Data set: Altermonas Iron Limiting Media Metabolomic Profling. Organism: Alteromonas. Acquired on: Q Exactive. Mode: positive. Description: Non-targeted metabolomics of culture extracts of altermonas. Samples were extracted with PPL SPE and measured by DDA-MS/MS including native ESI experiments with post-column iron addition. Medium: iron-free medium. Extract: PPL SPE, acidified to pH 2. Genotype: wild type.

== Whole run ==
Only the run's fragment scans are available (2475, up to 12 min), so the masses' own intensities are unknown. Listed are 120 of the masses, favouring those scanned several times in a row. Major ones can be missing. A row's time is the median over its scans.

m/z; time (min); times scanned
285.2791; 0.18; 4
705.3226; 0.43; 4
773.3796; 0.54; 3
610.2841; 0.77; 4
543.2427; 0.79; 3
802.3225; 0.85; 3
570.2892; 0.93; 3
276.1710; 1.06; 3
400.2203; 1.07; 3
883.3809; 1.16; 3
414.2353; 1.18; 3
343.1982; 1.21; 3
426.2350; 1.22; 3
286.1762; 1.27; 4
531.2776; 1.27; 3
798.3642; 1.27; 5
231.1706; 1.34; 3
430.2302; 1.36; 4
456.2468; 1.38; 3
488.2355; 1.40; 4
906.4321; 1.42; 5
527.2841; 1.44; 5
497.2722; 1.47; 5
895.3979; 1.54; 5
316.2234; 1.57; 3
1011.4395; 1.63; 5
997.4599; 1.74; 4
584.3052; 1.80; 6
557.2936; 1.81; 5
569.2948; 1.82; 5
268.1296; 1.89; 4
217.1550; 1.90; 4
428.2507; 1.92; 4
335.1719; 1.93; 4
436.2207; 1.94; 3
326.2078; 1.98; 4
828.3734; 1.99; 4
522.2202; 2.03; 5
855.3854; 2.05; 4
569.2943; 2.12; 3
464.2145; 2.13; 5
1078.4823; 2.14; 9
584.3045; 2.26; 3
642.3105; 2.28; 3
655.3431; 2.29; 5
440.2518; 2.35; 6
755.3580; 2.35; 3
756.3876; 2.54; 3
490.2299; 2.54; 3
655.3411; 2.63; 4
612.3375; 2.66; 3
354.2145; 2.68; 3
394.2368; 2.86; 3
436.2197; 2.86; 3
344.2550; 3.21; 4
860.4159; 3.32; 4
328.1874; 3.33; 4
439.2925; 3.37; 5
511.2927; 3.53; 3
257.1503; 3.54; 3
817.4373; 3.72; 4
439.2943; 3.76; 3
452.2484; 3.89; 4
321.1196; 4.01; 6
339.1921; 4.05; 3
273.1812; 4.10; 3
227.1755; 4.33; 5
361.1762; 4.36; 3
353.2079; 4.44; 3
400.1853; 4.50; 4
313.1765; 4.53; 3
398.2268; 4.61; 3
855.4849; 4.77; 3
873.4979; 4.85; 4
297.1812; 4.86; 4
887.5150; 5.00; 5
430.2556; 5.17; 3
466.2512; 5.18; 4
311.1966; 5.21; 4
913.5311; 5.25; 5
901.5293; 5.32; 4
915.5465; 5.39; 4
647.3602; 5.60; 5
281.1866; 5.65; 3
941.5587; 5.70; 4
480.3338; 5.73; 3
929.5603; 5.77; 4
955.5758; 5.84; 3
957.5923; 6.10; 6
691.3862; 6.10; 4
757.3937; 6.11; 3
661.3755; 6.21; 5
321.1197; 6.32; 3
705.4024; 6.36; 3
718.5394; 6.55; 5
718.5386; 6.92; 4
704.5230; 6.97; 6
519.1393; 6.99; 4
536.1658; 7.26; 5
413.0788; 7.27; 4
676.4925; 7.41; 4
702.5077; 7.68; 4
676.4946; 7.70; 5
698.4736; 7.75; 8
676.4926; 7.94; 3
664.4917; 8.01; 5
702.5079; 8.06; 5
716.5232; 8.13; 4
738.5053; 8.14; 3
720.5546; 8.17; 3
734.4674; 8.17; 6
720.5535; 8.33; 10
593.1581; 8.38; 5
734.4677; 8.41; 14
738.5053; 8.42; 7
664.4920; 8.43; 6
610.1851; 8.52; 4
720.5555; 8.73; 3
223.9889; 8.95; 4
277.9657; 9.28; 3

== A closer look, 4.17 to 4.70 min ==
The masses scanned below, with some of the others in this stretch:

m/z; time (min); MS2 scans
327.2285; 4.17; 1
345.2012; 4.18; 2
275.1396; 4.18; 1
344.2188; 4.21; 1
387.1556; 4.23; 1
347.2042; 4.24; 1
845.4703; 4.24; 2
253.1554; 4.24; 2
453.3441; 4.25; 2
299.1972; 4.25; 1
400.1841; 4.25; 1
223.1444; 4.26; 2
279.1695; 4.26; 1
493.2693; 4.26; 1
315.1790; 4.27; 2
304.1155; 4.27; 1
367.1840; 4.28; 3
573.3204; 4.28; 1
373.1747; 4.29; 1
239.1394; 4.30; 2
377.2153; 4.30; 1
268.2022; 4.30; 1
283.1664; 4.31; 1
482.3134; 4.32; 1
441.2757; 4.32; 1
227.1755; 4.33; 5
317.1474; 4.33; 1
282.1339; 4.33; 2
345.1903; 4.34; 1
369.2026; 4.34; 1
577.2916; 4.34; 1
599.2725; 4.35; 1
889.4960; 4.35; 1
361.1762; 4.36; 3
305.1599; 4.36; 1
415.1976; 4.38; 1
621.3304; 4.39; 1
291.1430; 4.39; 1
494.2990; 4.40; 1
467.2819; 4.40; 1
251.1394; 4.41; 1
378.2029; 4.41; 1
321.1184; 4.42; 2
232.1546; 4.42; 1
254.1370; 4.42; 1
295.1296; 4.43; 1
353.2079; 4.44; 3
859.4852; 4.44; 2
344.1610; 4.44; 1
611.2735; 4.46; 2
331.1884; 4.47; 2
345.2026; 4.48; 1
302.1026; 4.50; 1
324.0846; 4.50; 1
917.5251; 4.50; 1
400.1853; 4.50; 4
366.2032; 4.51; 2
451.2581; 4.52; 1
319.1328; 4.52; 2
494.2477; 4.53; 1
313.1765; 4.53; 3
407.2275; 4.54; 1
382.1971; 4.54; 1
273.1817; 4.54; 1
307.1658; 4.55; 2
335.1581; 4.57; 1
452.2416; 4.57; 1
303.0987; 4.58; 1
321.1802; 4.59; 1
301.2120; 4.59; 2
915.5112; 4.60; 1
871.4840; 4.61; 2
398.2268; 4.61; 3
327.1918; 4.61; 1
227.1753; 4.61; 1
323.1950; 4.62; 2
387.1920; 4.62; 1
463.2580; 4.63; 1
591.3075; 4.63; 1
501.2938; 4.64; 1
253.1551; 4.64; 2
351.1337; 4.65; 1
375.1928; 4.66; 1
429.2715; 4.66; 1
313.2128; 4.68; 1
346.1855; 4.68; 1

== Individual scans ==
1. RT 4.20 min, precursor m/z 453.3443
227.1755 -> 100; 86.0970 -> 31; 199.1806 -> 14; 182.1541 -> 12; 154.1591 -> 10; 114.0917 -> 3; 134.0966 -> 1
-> Ion formula C24H45N4O4+; adduct and structure open.
Peaks:
86.0970 C5H12N+
154.1591 C10H20N+
182.1541 C11H20NO+
199.1806 C11H23N2O+
227.1755 C12H23N2O2+

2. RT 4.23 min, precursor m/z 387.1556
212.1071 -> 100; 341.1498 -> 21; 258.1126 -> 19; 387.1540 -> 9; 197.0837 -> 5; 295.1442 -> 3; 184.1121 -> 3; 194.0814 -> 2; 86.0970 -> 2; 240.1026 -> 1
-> C20H23N2O6+; most likely C20H22N2O6 as [M+H]+. No structure assigned.
Possible structures for C20H22N2O6 [M+H]+ (probability):
Cc1ccc(C(=O)c2ccc(CC(=O)NC(CCC(=O)O)C(=O)O)n2C)cc1, p=0.45
other, p=0.55
Peaks:
212.1071 C14H14NO+
258.1126 C15H16NO3+
341.1498 C19H21N2O4+
387.1540 C20H23N2O6+ (precursor)

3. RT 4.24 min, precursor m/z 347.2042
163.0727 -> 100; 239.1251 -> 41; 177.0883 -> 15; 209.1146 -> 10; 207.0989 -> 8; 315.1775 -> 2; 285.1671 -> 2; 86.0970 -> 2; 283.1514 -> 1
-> Tentatively COCNc1nc(N(COC)COC)nc(N(COC)COC)n1 (C13H26N6O5, [M+H]+).
Possible structures for C13H26N6O5 [M+H]+ (probability):
COCNc1nc(N(COC)COC)nc(N(COC)COC)n1, p=0.69
other, p=0.31
Peaks:
163.0727 C6H7N6+
177.0883 C7H9N6+

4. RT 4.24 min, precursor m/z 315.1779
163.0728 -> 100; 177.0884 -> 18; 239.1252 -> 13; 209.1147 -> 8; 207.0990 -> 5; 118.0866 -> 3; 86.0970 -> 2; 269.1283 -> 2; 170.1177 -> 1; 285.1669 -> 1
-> No confident formula. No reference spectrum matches.

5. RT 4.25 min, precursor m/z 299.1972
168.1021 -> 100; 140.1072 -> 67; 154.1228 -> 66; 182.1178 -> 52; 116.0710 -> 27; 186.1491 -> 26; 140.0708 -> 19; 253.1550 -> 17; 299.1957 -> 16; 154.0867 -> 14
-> C15H27N2O4+; most likely C15H26N2O4 as [M+H]+. No structure assigned.
Peaks:
116.0710 C5H10NO2+
140.0708 C7H10NO2+
140.1072 C8H14NO+
154.0867 C8H12NO2+
154.1228 C9H16NO+
168.1021 C9H14NO2+
182.1178 C10H16NO2+
186.1491 C10H20NO2+
253.1550 C13H21N2O3+
299.1957 C15H27N2O4+ (precursor)

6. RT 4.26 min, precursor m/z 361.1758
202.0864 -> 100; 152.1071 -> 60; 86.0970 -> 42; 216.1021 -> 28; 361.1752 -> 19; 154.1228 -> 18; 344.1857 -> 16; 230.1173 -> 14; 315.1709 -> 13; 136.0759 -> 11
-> Ion formula probably C19H25N2O5+.
Peaks:
86.0970 C5H12N+
136.0759 C8H10NO+
152.1071 C9H14NO+
154.1228 C9H16NO+
202.0864 C12H12NO2+
216.1021 C13H14NO2+
230.1173 C14H16NO2+
315.1709 C18H23N2O3+
361.1752 C19H25N2O5+ (precursor)

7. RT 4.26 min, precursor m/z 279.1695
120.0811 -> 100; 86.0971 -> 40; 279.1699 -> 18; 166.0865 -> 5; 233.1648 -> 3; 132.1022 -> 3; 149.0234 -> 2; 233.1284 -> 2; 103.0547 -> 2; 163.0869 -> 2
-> Tentatively H-Phe-Leu-OH, CC(C)CC(NC(=O)C(N)Cc1ccccc1)C(=O)O or a related isomer (C15H22N2O3, [M+H]+).
Peaks:
86.0971 C5H12N+
120.0811 C8H10N+
166.0865 C9H12NO2+
279.1699 C15H23N2O3+ (precursor)

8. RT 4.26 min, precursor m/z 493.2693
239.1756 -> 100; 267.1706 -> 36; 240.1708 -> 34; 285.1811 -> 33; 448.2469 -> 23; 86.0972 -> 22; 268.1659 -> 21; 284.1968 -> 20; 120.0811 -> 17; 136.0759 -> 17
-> Ion formula probably C24H37N4O7+. This scan alone may not settle the call.
Peaks:
86.0972 C5H12N+
120.0811 C8H10N+
136.0759 C8H10NO+
239.1756 C13H23N2O2+
240.1708 C12H22N3O2+
267.1706 C14H23N2O3+
268.1659 C13H22N3O3+
284.1968 C14H26N3O3+
285.1811 C14H25N2O4+
448.2469 C23H34N3O6+

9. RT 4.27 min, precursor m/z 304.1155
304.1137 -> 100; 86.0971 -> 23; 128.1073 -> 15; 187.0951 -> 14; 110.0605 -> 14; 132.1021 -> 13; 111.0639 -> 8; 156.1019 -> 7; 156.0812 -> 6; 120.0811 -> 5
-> Small ions: 132.1021 C6H14NO2+, 128.1073 C7H14NO+, 120.0811 C8H10N+, 110.0605 C6H8NO+, 86.0971 C5H12N+. Formula candidates: C14H17F3NO3+ 0.33; C11H18N3O7+ 0.09. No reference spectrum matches.

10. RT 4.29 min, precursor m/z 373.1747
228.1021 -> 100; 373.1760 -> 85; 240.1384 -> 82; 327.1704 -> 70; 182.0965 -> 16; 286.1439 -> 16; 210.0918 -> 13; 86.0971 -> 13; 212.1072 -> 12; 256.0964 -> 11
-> C20H25N2O5+; most likely C20H24N2O5 as [M+H]+. No structure assigned. Class: Carboxylic acids and derivatives.
Peaks:
86.0971 C5H12N+
182.0965 C13H12N+
210.0918 C14H12NO+
212.1072 C14H14NO+
228.1021 C14H14NO2+
240.1384 C16H18NO+
256.0964 C15H14NO3+
286.1439 C17H20NO3+
327.1704 C19H23N2O3+
373.1760 C20H25N2O5+ (precursor)

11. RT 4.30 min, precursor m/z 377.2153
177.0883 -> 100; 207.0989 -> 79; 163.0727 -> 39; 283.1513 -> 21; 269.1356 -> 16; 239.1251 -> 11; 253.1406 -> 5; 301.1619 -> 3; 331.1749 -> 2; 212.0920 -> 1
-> C14H28N6O6, [M+H]+, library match (level 2). SMILES COCN(CO)c1nc(N(COC)COC)nc(N(COC)COC)n1.
Peaks:
163.0727 C6H7N6+
177.0883 C7H9N6+
207.0989 C8H11N6O+
239.1251 C8H19N2O6+
253.1406 C9H21N2O6+
283.1513 C11H19N6O3+
301.1619 C11H21N6O4+

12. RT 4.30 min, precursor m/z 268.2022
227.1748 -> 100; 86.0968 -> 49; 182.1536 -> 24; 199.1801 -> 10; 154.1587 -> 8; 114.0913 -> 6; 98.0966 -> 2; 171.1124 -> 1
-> Ion formula C14H26N3O2+; adduct and structure open. This ion alone may not settle the call.
Peaks:
86.0968 C5H12N+
114.0913 C6H12NO+
154.1587 C10H20N+
182.1536 C11H20NO+
199.1801 C11H23N2O+
227.1748 C12H23N2O2+

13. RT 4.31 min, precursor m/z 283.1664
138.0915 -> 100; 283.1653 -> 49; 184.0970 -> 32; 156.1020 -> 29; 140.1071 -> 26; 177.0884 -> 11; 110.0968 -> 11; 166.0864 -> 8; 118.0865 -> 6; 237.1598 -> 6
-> Ion formula probably C14H23N2O4+. This scan alone may not settle the call.
Peaks:
110.0968 C7H12N+
118.0865 C5H12NO2+
138.0915 C8H12NO+
140.1071 C8H14NO+
156.1020 C8H14NO2+
166.0864 C9H12NO2+
184.0970 C9H14NO3+
237.1598 C13H21N2O2+
283.1653 C14H23N2O4+ (precursor)

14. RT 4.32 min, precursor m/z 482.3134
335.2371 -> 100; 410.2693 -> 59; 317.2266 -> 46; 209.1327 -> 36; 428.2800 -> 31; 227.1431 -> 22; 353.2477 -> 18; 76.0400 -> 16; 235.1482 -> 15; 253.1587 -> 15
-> Neutral losses: 3 H2O to 428.2800. Small ions: 76.0400 C2H6NO2+. Formula candidates: C26H44NO7+ 0.42. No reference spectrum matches. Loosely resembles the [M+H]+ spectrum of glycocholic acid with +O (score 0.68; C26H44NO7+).

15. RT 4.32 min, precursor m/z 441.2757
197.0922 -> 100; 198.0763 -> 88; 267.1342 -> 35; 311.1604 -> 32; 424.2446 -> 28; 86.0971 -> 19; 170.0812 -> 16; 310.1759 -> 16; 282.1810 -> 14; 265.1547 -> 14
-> Small ions: 86.0971 C5H12N+. No confident formula. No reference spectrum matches.

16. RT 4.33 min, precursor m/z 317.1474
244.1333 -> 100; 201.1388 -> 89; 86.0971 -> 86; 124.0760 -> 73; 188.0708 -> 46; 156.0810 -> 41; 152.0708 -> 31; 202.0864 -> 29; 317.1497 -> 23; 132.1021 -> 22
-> Small ions: 152.0708 C8H10NO2+, 132.1021 C6H14NO2+, 124.0760 C7H10NO+, 86.0971 C5H12N+. Formula candidates: C15H22N2NaO4+ 0.17. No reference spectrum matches.

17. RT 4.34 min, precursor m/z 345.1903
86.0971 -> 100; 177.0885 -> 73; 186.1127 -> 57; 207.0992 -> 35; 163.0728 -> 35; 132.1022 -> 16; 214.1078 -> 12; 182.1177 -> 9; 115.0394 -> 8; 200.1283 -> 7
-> Small ions: 132.1022 C6H14NO2+, 115.0394 C5H7O3+, 86.0971 C5H12N+. No confident formula. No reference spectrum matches.

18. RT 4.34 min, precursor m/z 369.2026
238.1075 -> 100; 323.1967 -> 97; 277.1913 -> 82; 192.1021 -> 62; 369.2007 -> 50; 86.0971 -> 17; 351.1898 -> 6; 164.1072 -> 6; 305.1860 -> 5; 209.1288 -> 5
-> C18H29N2O6+; most likely C18H28N2O6 as [M+H]+. No structure assigned. Class: Carboxylic acids and derivatives.
Peaks:
86.0971 C5H12N+
164.1072 C10H14NO+
192.1021 C11H14NO2+
209.1288 C11H17N2O2+
238.1075 C12H16NO4+
277.1913 C16H25N2O2+
305.1860 C17H25N2O3+
323.1967 C17H27N2O4+
369.2007 C18H29N2O6+ (precursor)

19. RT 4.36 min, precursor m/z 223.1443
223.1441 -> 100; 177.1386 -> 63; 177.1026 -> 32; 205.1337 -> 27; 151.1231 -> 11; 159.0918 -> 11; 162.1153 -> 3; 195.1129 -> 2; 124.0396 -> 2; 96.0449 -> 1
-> Ion formula C12H19N2O2+; adduct and structure open.
Peaks:
151.1231 C9H15N2+
159.0918 C10H11N2+
177.1026 C10H13N2O+
177.1386 C11H17N2+
205.1337 C12H17N2O+
223.1441 C12H19N2O2+ (precursor)

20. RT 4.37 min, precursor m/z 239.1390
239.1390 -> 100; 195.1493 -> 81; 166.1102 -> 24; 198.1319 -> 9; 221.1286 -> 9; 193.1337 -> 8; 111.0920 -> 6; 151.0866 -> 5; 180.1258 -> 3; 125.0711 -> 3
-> Ion formula probably C12H19N2O3+.
Peaks:
111.0920 C6H11N2+
151.0866 C8H11N2O+
166.1102 C9H14N2O+•
193.1337 C11H17N2O+
195.1493 C11H19N2O+
221.1286 C12H17N2O2+
239.1390 C12H19N2O3+ (precursor)

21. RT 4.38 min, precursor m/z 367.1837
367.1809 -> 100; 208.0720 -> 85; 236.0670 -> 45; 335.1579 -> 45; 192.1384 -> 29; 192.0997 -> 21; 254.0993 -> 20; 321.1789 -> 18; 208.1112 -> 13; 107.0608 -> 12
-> Neutral losses: CH4O to 335.1579, CH2O2 to 321.1789. Small ions: 107.0608 C6H7N2+. No confident formula. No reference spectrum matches.

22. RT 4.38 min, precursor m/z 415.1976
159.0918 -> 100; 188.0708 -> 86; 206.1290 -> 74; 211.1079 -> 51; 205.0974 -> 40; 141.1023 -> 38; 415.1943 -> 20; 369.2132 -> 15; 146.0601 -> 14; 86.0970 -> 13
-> C21H27N4O5+; most likely C21H26N4O5 as [M+H]+. No structure assigned.
Possible structures for C21H26N4O5 [M+H]+ (probability):
CC(C)CC1NC(=O)C(CC(=O)NC(Cc2c[nH]c3ccccc23)C(=O)O)NC1=O (in silico), p=0.13
other, p=0.87
Peaks:
86.0970 C5H12N+
141.1023 C7H13N2O+
146.0601 C9H8NO+
159.0918 C10H11N2+
188.0708 C11H10NO2+
205.0974 C11H13N2O2+
206.1290 C11H16N3O+
211.1079 C10H15N2O3+
415.1943 C21H27N4O5+ (precursor)

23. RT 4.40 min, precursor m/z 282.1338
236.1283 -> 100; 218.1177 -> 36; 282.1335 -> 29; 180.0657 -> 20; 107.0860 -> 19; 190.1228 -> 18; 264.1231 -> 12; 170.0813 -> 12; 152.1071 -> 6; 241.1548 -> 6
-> C14H20NO5+; most likely C14H19NO5 as [M+H]+. No structure assigned.
Peaks:
107.0860 C8H11+
152.1071 C9H14NO+
170.0813 C8H12NO3+
180.0657 C9H10NO3+
190.1228 C12H16NO+
218.1177 C13H16NO2+
236.1283 C13H18NO3+
264.1231 C14H18NO4+
282.1335 C14H20NO5+ (precursor)

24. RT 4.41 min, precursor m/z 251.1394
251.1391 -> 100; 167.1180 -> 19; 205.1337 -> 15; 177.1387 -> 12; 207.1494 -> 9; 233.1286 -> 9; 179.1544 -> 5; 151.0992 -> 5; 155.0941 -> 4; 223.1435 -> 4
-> C13H19N2O3+; most likely C13H18N2O3 as [M+H]+. No structure assigned.
Peaks:
151.0992 C9H13NO+•
167.1180 C9H15N2O+
177.1387 C11H17N2+
179.1544 C11H19N2+
205.1337 C12H17N2O+
207.1494 C12H19N2O+
223.1435 C12H19N2O2+
233.1286 C13H17N2O2+
251.1391 C13H19N2O3+ (precursor)

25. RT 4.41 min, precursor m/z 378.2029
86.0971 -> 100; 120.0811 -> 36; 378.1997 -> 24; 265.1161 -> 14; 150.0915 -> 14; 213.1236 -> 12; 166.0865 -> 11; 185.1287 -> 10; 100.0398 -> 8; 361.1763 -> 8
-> C19H28N3O5+; most likely C19H27N3O5 as [M+H]+. No structure assigned.
Peaks:
86.0971 C5H12N+
100.0398 C4H6NO2+
120.0811 C8H10N+
150.0915 C9H12NO+
166.0865 C9H12NO2+
185.1287 C9H17N2O2+
213.1236 C10H17N2O3+
361.1763 C19H25N2O5+
378.1997 C19H28N3O5+ (precursor)

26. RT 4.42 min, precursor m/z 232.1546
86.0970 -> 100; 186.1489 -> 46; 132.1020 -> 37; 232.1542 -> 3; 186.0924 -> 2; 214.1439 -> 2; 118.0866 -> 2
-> Ion formula C11H22NO4+; adduct and structure open. Class: Carboxylic acids and derivatives.
Peaks:
86.0970 C5H12N+
132.1020 C6H14NO2+
186.1489 C10H20NO2+
232.1542 C11H22NO4+ (precursor)

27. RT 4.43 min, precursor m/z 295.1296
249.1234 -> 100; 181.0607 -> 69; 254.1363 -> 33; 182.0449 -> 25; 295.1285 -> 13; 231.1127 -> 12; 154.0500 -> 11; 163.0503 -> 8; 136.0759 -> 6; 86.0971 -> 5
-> C14H19N2O5+; most likely C14H18N2O5 as [M+H]+. No structure assigned.
Peaks:
86.0971 C5H12N+
136.0759 C8H10NO+
154.0500 C7H8NO3+
163.0503 C8H7N2O2+
181.0607 C8H9N2O3+
182.0449 C8H8NO4+
231.1127 C13H15N2O2+
249.1234 C13H17N2O3+
295.1285 C14H19N2O5+ (precursor)

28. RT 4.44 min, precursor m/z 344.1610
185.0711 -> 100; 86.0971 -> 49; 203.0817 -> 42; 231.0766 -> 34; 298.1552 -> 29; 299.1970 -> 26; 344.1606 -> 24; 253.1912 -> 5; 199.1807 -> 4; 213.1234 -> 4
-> C18H22N3O4+; most likely C18H21N3O4 as [M+H]+. No structure assigned.
Peaks:
86.0971 C5H12N+
185.0711 C11H9N2O+
203.0817 C11H11N2O2+
231.0766 C12H11N2O3+
298.1552 C17H20N3O2+
344.1606 C18H22N3O4+ (precursor)

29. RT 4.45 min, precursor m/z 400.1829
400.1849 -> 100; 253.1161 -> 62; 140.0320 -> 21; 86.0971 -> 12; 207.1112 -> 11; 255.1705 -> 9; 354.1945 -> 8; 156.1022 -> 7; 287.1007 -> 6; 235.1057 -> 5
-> C19H27N3NaO5+; most likely C19H27N3O5 as [M+Na]+. No structure assigned.
Peaks:
86.0971 C5H12N+
140.0320 C4H7NNaO3+
156.1022 C8H14NO2+
207.1112 C9H16N2NaO2+
235.1057 C10H16N2NaO3+
253.1161 C10H18N2NaO4+
255.1705 C13H23N2O3+
287.1007 C13H16N2NaO4+
400.1849 C19H27N3NaO5+ (precursor)

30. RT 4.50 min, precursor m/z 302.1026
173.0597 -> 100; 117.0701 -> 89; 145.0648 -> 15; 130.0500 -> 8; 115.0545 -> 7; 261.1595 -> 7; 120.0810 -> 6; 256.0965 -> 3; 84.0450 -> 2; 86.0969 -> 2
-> Ion formula C16H16NO5+; adduct and structure open.
Peaks:
115.0545 C9H7+
117.0701 C9H9+
120.0810 C8H10N+
130.0500 C5H8NO3+
145.0648 C10H9O+
173.0597 C11H9O2+

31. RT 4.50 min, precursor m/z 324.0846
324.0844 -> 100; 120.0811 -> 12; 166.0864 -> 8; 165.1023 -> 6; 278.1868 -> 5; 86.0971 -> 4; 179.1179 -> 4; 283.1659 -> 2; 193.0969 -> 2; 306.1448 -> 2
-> Ion formula C16H15NNaO5+; adduct and structure open. This ion alone may not settle the call.

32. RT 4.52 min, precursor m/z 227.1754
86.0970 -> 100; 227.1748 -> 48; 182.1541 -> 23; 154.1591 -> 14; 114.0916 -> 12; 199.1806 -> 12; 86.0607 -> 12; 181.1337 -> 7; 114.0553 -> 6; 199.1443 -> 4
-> Ion formula C12H23N2O2+; adduct and structure open.
Peaks:
86.0607 C4H8NO+
86.0970 C5H12N+
114.0553 C5H8NO2+
114.0916 C6H12NO+
154.1591 C10H20N+
181.1337 C10H17N2O+
182.1541 C11H20NO+
199.1443 C10H19N2O2+
199.1806 C11H23N2O+
227.1748 C12H23N2O2+ (precursor)

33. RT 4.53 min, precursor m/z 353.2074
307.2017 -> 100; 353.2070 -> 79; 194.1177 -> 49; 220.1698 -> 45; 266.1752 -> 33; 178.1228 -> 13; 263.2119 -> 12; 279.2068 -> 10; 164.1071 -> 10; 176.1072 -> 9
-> C18H29N2O5+; most likely C18H28N2O5 as [M+H]+. No structure assigned.
Peaks:
164.1071 C10H14NO+
176.1072 C11H14NO+
178.1228 C11H16NO+
194.1177 C11H16NO2+
220.1698 C14H22NO+
263.2119 C16H27N2O+
266.1752 C15H24NO3+
279.2068 C16H27N2O2+
307.2017 C17H27N2O3+
353.2070 C18H29N2O5+ (precursor)

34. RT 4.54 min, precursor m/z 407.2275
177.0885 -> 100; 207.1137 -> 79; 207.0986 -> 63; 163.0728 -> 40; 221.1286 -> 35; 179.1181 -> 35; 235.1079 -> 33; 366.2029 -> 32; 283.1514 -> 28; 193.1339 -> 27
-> Ion formula probably C15H31N6O7+. This scan alone may not settle the call.
Peaks:
163.0728 C6H7N6+
177.0885 C7H9N6+
179.1181 C10H15N2O+
193.1339 C11H17N2O+
207.1137 C11H15N2O2+
221.1286 C12H17N2O2+
235.1079 C12H15N2O3+
283.1514 C10H23N2O7+

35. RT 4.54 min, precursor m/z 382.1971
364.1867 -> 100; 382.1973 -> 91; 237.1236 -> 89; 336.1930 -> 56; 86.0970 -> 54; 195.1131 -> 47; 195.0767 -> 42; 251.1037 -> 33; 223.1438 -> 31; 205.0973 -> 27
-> Ion formula probably C18H28N3O6+.
Peaks:
86.0970 C5H12N+
195.0767 C9H11N2O3+
195.1131 C10H15N2O2+
205.0973 C11H13N2O2+
223.1438 C12H19N2O2+
237.1236 C12H17N2O3+
251.1037 C12H15N2O4+
336.1930 C17H26N3O4+
364.1867 C18H26N3O5+
382.1973 C18H28N3O6+ (precursor)

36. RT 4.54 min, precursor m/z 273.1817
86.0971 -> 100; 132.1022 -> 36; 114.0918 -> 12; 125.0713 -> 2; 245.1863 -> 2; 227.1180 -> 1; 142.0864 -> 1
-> C13H25N2O4+; most likely C13H24N2O4 as [M+H]+. No structure assigned.
Peaks:
86.0971 C5H12N+
114.0918 C6H12NO+
132.1022 C6H14NO2+

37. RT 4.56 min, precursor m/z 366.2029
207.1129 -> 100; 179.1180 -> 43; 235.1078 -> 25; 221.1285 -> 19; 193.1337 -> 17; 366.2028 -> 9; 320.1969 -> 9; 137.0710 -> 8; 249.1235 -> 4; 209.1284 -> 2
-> Ion formula probably C18H28N3O5+.
Peaks:
137.0710 C7H9N2O+
179.1180 C10H15N2O+
193.1337 C11H17N2O+
207.1129 C11H15N2O2+
221.1285 C12H17N2O2+
235.1078 C12H15N2O3+
320.1969 C17H26N3O3+
366.2028 C18H28N3O5+ (precursor)

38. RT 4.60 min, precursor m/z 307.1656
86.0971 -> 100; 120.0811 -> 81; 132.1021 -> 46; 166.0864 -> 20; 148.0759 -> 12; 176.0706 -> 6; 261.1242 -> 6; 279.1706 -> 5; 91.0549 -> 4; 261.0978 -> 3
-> Ion formula C16H23N2O4+; adduct and structure open. Class: Carboxylic acids and derivatives.
Peaks:
86.0971 C5H12N+
120.0811 C8H10N+
132.1021 C6H14NO2+
148.0759 C9H10NO+
166.0864 C9H12NO2+
176.0706 C10H10NO2+
261.1242 C14H17N2O3+
279.1706 C15H23N2O3+

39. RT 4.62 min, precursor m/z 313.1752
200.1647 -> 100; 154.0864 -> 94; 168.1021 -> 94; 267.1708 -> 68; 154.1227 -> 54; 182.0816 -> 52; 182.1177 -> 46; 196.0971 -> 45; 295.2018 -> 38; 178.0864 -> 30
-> C15H25N2O5+; most likely C15H24N2O5 as [M+H]+. No structure assigned. Class: Carboxylic acids and derivatives.
Peaks:
154.0864 C8H12NO2+
154.1227 C9H16NO+
168.1021 C9H14NO2+
178.0864 C10H12NO2+
182.0816 C9H12NO3+
182.1177 C10H16NO2+
196.0971 C10H14NO3+
200.1647 C11H22NO2+
267.1708 C14H23N2O3+

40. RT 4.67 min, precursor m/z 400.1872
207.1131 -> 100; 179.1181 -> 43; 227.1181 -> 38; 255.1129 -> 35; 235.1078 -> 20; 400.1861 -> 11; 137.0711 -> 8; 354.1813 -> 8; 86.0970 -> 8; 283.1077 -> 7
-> Ion formula probably C21H26N3O5+.
Peaks:
86.0970 C5H12N+
137.0711 C7H9N2O+
179.1181 C10H15N2O+
207.1131 C11H15N2O2+
227.1181 C14H15N2O+
235.1078 C12H15N2O3+
255.1129 C15H15N2O2+
283.1077 C16H15N2O3+
354.1813 C20H24N3O3+
400.1861 C21H26N3O5+ (precursor)

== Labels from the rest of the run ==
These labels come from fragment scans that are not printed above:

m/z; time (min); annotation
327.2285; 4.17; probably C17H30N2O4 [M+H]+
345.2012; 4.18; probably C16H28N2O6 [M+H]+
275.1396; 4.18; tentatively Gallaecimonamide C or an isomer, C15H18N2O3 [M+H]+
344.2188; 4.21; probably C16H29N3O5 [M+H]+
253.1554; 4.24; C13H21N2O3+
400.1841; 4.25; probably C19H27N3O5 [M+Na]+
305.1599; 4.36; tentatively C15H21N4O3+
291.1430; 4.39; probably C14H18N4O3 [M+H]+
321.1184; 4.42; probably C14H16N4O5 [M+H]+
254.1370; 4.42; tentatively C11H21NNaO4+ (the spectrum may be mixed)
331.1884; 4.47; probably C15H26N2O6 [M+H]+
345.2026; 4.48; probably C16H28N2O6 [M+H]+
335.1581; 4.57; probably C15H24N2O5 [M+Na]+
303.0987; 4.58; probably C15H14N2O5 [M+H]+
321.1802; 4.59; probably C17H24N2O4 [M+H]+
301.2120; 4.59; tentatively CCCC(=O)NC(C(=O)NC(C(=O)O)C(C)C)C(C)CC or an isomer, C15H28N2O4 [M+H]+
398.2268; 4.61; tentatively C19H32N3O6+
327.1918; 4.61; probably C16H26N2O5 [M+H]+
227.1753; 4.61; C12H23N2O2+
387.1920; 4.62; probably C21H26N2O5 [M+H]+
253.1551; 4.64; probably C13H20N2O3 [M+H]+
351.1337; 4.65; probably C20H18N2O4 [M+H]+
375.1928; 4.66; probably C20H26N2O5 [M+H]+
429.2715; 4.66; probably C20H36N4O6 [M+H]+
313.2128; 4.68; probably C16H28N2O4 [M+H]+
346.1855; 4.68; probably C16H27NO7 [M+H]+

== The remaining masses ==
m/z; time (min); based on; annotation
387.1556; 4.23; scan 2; probably C20H22N2O6 [M+H]+
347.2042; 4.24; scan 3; tentatively COCNc1nc(N(COC)COC)nc(N(COC)COC)n1, C13H26N6O5 [M+H]+, usually a lab contaminant
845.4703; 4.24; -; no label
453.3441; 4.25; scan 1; C24H45N4O4+
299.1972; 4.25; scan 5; probably C15H26N2O4 [M+H]+
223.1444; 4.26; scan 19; C12H19N2O2+
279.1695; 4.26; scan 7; tentatively H-Phe-Leu-OH or an isomer, C15H22N2O3 [M+H]+
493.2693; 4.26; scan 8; tentatively C24H37N4O7+
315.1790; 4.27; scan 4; no label
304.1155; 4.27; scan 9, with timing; probably [M+Na]+ of the molecule that gives 282.1339 (C14H19NO5)
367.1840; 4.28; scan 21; no label
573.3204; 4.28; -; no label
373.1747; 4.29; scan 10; probably C20H24N2O5 [M+H]+
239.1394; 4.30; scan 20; tentatively C12H19N2O3+
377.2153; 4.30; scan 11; putatively COCN(CO)c1nc(N(COC)COC)nc(N(COC)COC)n1, C14H28N6O6 [M+H]+, usually a lab contaminant
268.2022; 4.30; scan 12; probably C14H26N3O2+
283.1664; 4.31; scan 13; tentatively C14H23N2O4+
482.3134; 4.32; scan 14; no label
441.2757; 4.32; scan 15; no label
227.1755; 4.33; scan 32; C12H23N2O2+
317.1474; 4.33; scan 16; no label
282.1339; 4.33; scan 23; probably C14H19NO5 [M+H]+
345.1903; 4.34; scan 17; no label
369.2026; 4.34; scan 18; probably C18H28N2O6 [M+H]+
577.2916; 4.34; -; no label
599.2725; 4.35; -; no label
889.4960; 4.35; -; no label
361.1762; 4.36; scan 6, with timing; probably [M+H-NH3]+ of the molecule that gives 378.2029 (C19H27N3O5)
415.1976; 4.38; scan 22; probably C21H26N4O5 [M+H]+
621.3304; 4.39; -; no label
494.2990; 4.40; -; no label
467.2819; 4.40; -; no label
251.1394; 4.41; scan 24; probably C13H18N2O3 [M+H]+
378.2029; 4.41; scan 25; probably C19H27N3O5 [M+H]+
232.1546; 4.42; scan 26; C11H22NO4+
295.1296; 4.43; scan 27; probably C14H18N2O5 [M+H]+
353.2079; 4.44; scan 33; probably C18H28N2O5 [M+H]+
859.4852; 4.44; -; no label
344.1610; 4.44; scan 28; probably C18H21N3O4 [M+H]+
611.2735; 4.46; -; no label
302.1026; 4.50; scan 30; C16H16NO5+
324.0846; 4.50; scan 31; probably C16H15NNaO5+
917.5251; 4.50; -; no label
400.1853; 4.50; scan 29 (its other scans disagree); probably C19H27N3O5 [M+Na]+
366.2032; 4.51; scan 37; tentatively C18H28N3O5+
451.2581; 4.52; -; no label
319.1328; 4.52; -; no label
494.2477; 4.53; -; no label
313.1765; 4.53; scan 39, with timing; probably [M+H]+ of the molecule that gives 335.1581 (C15H24N2O5)
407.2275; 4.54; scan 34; tentatively C15H31N6O7+
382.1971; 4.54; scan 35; tentatively C18H28N3O6+
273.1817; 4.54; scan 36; probably C13H24N2O4 [M+H]+
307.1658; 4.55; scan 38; C16H23N2O4+
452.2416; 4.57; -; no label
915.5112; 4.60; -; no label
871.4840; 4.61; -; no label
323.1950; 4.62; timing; probably [M+Na]+ of the molecule that gives 301.2120 (tentatively CCCC(=O)NC(C(=O)NC(C(=O)O)C(C)C)C(C)CC or an isomer)
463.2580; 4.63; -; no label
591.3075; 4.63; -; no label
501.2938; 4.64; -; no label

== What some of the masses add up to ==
- At 4.33 min, 2 masses probably come from one molecule, C14H19NO5: 282.1339 [M+H]+ and 304.1155 [M+Na]+.
- At 4.41 min, 2 masses probably come from one molecule, C19H27N3O5: 378.2029 [M+H]+ and 361.1762 [M+H-NH3]+.
- At 4.57 min, 2 masses probably come from one molecule, C15H24N2O5: 335.1581 [M+Na]+ and 313.1765 [M+H]+.
- At 4.59 min, 2 masses probably come from one molecule, tentatively CCCC(=O)NC(C(=O)NC(C(=O)O)C(C)C)C(C)CC or an isomer (C15H28N2O4): 301.2120 [M+H]+ and 323.1950 [M+Na]+.